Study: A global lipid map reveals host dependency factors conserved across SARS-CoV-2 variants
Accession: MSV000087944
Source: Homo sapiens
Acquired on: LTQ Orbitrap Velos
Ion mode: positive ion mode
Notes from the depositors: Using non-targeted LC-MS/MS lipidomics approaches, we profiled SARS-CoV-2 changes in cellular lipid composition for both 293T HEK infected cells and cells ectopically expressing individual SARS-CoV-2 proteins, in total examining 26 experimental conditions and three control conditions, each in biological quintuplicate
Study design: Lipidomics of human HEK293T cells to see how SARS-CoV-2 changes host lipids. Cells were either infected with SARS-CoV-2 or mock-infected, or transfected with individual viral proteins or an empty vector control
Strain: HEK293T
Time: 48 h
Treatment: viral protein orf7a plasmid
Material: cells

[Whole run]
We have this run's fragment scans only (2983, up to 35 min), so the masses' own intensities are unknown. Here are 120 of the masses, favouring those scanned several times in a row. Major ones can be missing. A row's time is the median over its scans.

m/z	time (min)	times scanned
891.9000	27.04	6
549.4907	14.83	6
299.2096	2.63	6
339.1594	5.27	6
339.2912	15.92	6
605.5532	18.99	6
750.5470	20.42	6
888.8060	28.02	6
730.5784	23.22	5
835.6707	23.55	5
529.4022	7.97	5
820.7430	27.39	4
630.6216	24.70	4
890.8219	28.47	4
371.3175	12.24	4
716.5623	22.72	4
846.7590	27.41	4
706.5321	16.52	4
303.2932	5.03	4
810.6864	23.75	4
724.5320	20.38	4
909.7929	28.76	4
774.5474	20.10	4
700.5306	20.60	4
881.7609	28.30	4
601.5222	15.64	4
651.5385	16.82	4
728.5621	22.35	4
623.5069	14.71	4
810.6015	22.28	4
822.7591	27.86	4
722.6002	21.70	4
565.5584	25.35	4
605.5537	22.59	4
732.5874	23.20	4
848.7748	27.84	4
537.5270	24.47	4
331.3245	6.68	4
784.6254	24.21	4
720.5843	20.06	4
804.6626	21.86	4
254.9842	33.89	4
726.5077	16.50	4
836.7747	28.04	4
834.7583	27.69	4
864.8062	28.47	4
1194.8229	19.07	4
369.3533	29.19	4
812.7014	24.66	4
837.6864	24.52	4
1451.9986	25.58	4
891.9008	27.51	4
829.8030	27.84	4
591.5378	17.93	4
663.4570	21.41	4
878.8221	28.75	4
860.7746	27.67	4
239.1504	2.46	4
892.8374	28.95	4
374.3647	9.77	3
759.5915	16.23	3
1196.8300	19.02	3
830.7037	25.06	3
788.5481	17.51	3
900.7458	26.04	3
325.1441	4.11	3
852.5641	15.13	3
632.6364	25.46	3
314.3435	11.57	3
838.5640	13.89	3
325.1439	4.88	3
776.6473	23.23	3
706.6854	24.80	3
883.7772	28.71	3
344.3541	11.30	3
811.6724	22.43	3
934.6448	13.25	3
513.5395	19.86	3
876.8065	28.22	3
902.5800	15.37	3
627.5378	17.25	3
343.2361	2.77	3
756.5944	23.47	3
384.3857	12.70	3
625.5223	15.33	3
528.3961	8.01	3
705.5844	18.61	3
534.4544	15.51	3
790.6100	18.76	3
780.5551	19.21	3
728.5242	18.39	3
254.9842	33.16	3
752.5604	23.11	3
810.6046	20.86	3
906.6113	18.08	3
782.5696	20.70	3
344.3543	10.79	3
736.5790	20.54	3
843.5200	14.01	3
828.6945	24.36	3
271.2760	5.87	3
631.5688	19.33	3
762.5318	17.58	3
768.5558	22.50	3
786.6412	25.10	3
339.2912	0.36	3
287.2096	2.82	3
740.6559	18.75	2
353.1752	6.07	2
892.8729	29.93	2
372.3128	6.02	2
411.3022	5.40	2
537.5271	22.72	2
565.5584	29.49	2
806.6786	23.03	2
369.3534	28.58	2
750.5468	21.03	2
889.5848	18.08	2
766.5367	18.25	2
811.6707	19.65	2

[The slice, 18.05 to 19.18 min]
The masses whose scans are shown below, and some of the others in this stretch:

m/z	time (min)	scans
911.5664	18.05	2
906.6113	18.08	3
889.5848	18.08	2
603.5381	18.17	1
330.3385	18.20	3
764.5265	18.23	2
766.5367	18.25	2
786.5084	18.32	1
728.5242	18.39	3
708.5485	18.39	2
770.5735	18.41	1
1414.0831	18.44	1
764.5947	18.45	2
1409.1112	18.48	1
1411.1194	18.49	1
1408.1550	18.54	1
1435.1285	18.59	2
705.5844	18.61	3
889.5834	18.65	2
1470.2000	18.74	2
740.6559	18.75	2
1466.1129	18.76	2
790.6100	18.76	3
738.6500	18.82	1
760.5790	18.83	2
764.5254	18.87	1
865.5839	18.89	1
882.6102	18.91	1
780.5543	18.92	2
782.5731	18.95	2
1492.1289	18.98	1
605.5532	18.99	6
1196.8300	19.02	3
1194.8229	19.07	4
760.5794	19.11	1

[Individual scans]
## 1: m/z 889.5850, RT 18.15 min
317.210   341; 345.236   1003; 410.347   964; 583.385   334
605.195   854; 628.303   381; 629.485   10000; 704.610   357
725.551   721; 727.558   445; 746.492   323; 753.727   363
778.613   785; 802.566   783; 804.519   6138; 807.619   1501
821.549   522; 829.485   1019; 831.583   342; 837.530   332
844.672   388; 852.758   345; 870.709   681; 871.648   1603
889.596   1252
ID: Best ion formula, uncertain: C47H86O13P+. This scan alone may not settle the call.

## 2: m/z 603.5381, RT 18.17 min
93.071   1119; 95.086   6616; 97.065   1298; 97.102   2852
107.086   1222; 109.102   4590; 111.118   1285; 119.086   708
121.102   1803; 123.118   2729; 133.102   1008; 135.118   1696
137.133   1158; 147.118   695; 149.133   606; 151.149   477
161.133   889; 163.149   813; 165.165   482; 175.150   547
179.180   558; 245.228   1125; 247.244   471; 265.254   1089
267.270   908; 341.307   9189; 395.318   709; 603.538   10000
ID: Best ion formula, uncertain: C39H71O4+.
Peak assignments:
m/z 603.538 C39H71O4+ precursor
m/z 395.318 C24H43O4+
m/z 341.307 C21H41O3+
m/z 267.270 C18H35O+
m/z 265.254 C18H33O+
m/z 247.244 C18H31+
m/z 245.228 C18H29+
m/z 179.180 C13H23+
m/z 175.150 C13H19+
m/z 165.165 C12H21+
m/z 163.149 C12H19+
m/z 161.133 C12H17+
m/z 151.149 C11H19+
m/z 149.133 C11H17+
m/z 147.118 C11H15+
m/z 137.133 C10H17+
m/z 135.118 C10H15+
m/z 133.102 C10H13+
m/z 123.118 C9H15+
m/z 121.102 C9H13+
m/z 119.086 C9H11+
m/z 111.118 C8H15+
m/z 109.102 C8H13+
m/z 107.086 C8H11+
m/z 97.102 C7H13+
m/z 97.065 C6H9O+
m/z 95.086 C7H11+
m/z 93.071 C7H9+

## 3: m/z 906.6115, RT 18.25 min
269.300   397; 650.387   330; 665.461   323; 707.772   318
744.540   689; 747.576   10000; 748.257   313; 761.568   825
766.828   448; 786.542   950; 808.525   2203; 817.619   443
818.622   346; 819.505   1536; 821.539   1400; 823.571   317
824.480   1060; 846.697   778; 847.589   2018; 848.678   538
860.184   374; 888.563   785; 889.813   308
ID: Best ion formula, uncertain: C47H89NO13P+.

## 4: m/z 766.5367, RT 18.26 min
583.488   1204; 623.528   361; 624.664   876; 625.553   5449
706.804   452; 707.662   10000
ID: Ion formula C41H78NNaO8P+; adduct and structure open. This scan alone may not settle the call. Much of the strong signal is not assigned to this ion.

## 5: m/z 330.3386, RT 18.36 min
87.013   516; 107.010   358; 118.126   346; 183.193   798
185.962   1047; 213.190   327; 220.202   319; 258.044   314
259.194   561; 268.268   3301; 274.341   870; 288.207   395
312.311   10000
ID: Best ion formula, uncertain: C20H44NO2+. Much of the strong signal is not assigned to this ion.

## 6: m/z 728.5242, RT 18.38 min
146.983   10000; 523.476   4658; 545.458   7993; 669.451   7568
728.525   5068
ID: Ion C38H76NNaO8P+, likely [M+Na]+ of C38H76NO8P; structure open. Estimated probability 0.90. Likely class: Glycerophospholipids.
Peak assignments:
m/z 728.525 C38H76NNaO8P+ precursor
m/z 669.451 C35H67NaO8P+ loss of C3H9N
m/z 523.476 C33H63O4+
m/z 146.983 C2H5NaO4P+

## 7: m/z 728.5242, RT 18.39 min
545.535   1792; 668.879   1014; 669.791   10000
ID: Ion formula C38H76NNaO8P+; adduct and structure open. This scan alone may not settle the call. Much of the strong signal is not assigned to this ion.

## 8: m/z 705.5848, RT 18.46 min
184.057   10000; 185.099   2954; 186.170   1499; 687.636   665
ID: Best ion formula, uncertain: C47H77O4+. This scan alone may not settle the call. Much of the strong signal is not assigned to this ion.

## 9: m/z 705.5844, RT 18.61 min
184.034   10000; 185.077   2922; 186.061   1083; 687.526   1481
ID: Best ion formula, uncertain: C47H77O4+. This scan alone may not settle the call. Much of the strong signal is not assigned to this ion.

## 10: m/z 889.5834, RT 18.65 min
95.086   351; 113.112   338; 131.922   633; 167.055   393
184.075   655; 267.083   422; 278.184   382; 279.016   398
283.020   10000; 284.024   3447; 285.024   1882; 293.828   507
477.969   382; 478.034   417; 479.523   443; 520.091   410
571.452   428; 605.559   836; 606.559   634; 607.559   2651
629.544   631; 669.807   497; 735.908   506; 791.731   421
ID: Best ion formula, uncertain: C47H86O13P+. This scan alone may not settle the call.

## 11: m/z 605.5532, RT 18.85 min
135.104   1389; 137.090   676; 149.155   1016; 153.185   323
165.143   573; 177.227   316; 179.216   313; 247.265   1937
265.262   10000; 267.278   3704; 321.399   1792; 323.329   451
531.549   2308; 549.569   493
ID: Ion formula C39H73O4+; adduct and structure open. This scan alone may not settle the call. Much of the strong signal is not assigned to this ion.

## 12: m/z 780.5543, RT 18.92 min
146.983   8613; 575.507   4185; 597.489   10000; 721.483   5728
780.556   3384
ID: Ion C42H80NNaO8P+, likely [M+Na]+ of C42H80NO8P; structure open. Estimated probability 0.83. Likely class: Glycerophospholipids.
Peak assignments:
m/z 780.556 C42H80NNaO8P+ precursor
m/z 721.483 C39H71NaO8P+ loss of C3H9N
m/z 575.507 C37H67O4+
m/z 146.983 C2H5NaO4P+

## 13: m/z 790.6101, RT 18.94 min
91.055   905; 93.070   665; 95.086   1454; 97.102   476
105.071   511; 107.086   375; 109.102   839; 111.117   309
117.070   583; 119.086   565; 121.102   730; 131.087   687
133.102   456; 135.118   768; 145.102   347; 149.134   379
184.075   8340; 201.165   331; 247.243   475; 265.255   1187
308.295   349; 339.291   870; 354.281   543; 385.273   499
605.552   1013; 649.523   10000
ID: Fragments with one fitting formula: 135.118 C10H15+, 131.087 C10H11+, 121.102 C9H13+, 119.086 C9H11+, 117.070 C9H9+, 109.102 C8H13+, 105.071 C8H9+, 95.086 C7H11+, 93.070 C7H9+, 91.055 C7H7+. Formula: undetermined. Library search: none.

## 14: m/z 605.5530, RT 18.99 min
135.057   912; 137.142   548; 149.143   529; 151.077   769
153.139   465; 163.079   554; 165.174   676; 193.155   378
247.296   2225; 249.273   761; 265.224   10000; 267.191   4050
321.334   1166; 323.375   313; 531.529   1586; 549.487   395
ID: Ion formula C39H73O4+; adduct and structure open. This scan alone may not settle the call. Much of the strong signal is not assigned to this ion.

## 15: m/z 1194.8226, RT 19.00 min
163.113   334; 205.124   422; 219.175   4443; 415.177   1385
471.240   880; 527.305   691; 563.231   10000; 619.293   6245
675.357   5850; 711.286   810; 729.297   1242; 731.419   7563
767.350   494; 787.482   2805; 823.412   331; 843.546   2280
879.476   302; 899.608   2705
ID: Best ion formula, uncertain: C73H112NO12+. Estimated probability 0.35.
Peak assignments:
m/z 899.608 C56H83O9+
m/z 843.546 C52H75O9+
m/z 787.482 C48H67O9+
m/z 731.419 C44H59O9+
m/z 729.297 C41H45O12+
m/z 675.357 C40H51O9+
m/z 471.240 C27H35O7+
m/z 415.177 C23H27O7+
m/z 219.175 C15H23O+
m/z 205.124 C13H17O2+

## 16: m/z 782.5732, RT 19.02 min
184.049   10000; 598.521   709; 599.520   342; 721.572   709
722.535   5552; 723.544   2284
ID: Best ion formula, uncertain: C44H81NO8P+. This scan alone may not settle the call.

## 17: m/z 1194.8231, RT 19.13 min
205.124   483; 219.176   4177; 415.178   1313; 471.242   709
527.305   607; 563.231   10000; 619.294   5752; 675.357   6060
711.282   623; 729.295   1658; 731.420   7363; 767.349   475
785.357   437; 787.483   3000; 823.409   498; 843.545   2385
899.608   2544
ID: Best ion formula, uncertain: C73H112NO12+. Estimated probability 0.35.
Peak assignments:
m/z 899.608 C56H83O9+
m/z 843.545 C52H75O9+
m/z 787.483 C48H67O9+
m/z 785.357 C45H53O12+
m/z 731.420 C44H59O9+
m/z 729.295 C41H45O12+
m/z 675.357 C40H51O9+
m/z 471.242 C27H35O7+
m/z 415.178 C23H27O7+
m/z 219.176 C15H23O+
m/z 205.124 C13H17O2+

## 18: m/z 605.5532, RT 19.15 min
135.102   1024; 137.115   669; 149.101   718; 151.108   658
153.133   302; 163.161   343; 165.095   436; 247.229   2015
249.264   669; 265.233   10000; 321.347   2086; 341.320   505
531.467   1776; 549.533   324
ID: Best ion formula, uncertain: C39H73O4+. This scan alone may not settle the call. Much of the strong signal is not assigned to this ion.

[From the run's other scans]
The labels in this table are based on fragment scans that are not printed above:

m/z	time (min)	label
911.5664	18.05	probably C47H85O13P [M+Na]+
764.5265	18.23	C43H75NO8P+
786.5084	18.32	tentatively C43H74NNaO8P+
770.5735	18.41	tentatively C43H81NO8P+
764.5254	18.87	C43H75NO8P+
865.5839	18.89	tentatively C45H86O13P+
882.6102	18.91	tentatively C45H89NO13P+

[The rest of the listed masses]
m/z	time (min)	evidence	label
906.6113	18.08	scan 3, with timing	probably [M+NH4]+ of the molecule that gives 911.5664 (C47H85O13P)
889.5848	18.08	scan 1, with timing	probably [M+H]+ of the molecule that gives 911.5664 (C47H85O13P)
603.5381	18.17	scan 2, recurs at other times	tentatively C39H71O4+ (perhaps background, or a peak's tail)
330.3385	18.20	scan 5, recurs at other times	tentatively C20H44NO2+ (the spectrum may be mixed) (perhaps background, or a peak's tail)
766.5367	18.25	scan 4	probably C41H78NNaO8P+ (the spectrum may be mixed)
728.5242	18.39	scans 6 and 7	probably C38H76NO8P [M+Na]+
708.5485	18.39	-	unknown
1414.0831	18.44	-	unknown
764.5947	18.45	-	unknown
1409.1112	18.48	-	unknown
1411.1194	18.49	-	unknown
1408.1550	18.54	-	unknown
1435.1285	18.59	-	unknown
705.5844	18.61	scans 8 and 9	tentatively C47H77O4+ (the spectrum may be mixed)
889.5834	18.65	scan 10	tentatively C47H86O13P+
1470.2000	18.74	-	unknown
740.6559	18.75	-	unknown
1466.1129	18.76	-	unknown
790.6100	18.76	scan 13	unknown
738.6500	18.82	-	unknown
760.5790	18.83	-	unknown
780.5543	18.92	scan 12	probably C42H80NO8P [M+Na]+
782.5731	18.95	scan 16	tentatively C44H81NO8P+
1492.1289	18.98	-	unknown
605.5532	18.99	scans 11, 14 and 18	probably C39H73O4+ (the spectrum may be mixed)
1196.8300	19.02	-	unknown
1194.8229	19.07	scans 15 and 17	tentatively C73H112NO12+
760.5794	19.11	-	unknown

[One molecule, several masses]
- At 18.05 min, 3 masses probably come from one molecule, C47H85O13P: 911.5664 [M+Na]+, 889.5848 [M+H]+ and 906.6113 [M+NH4]+.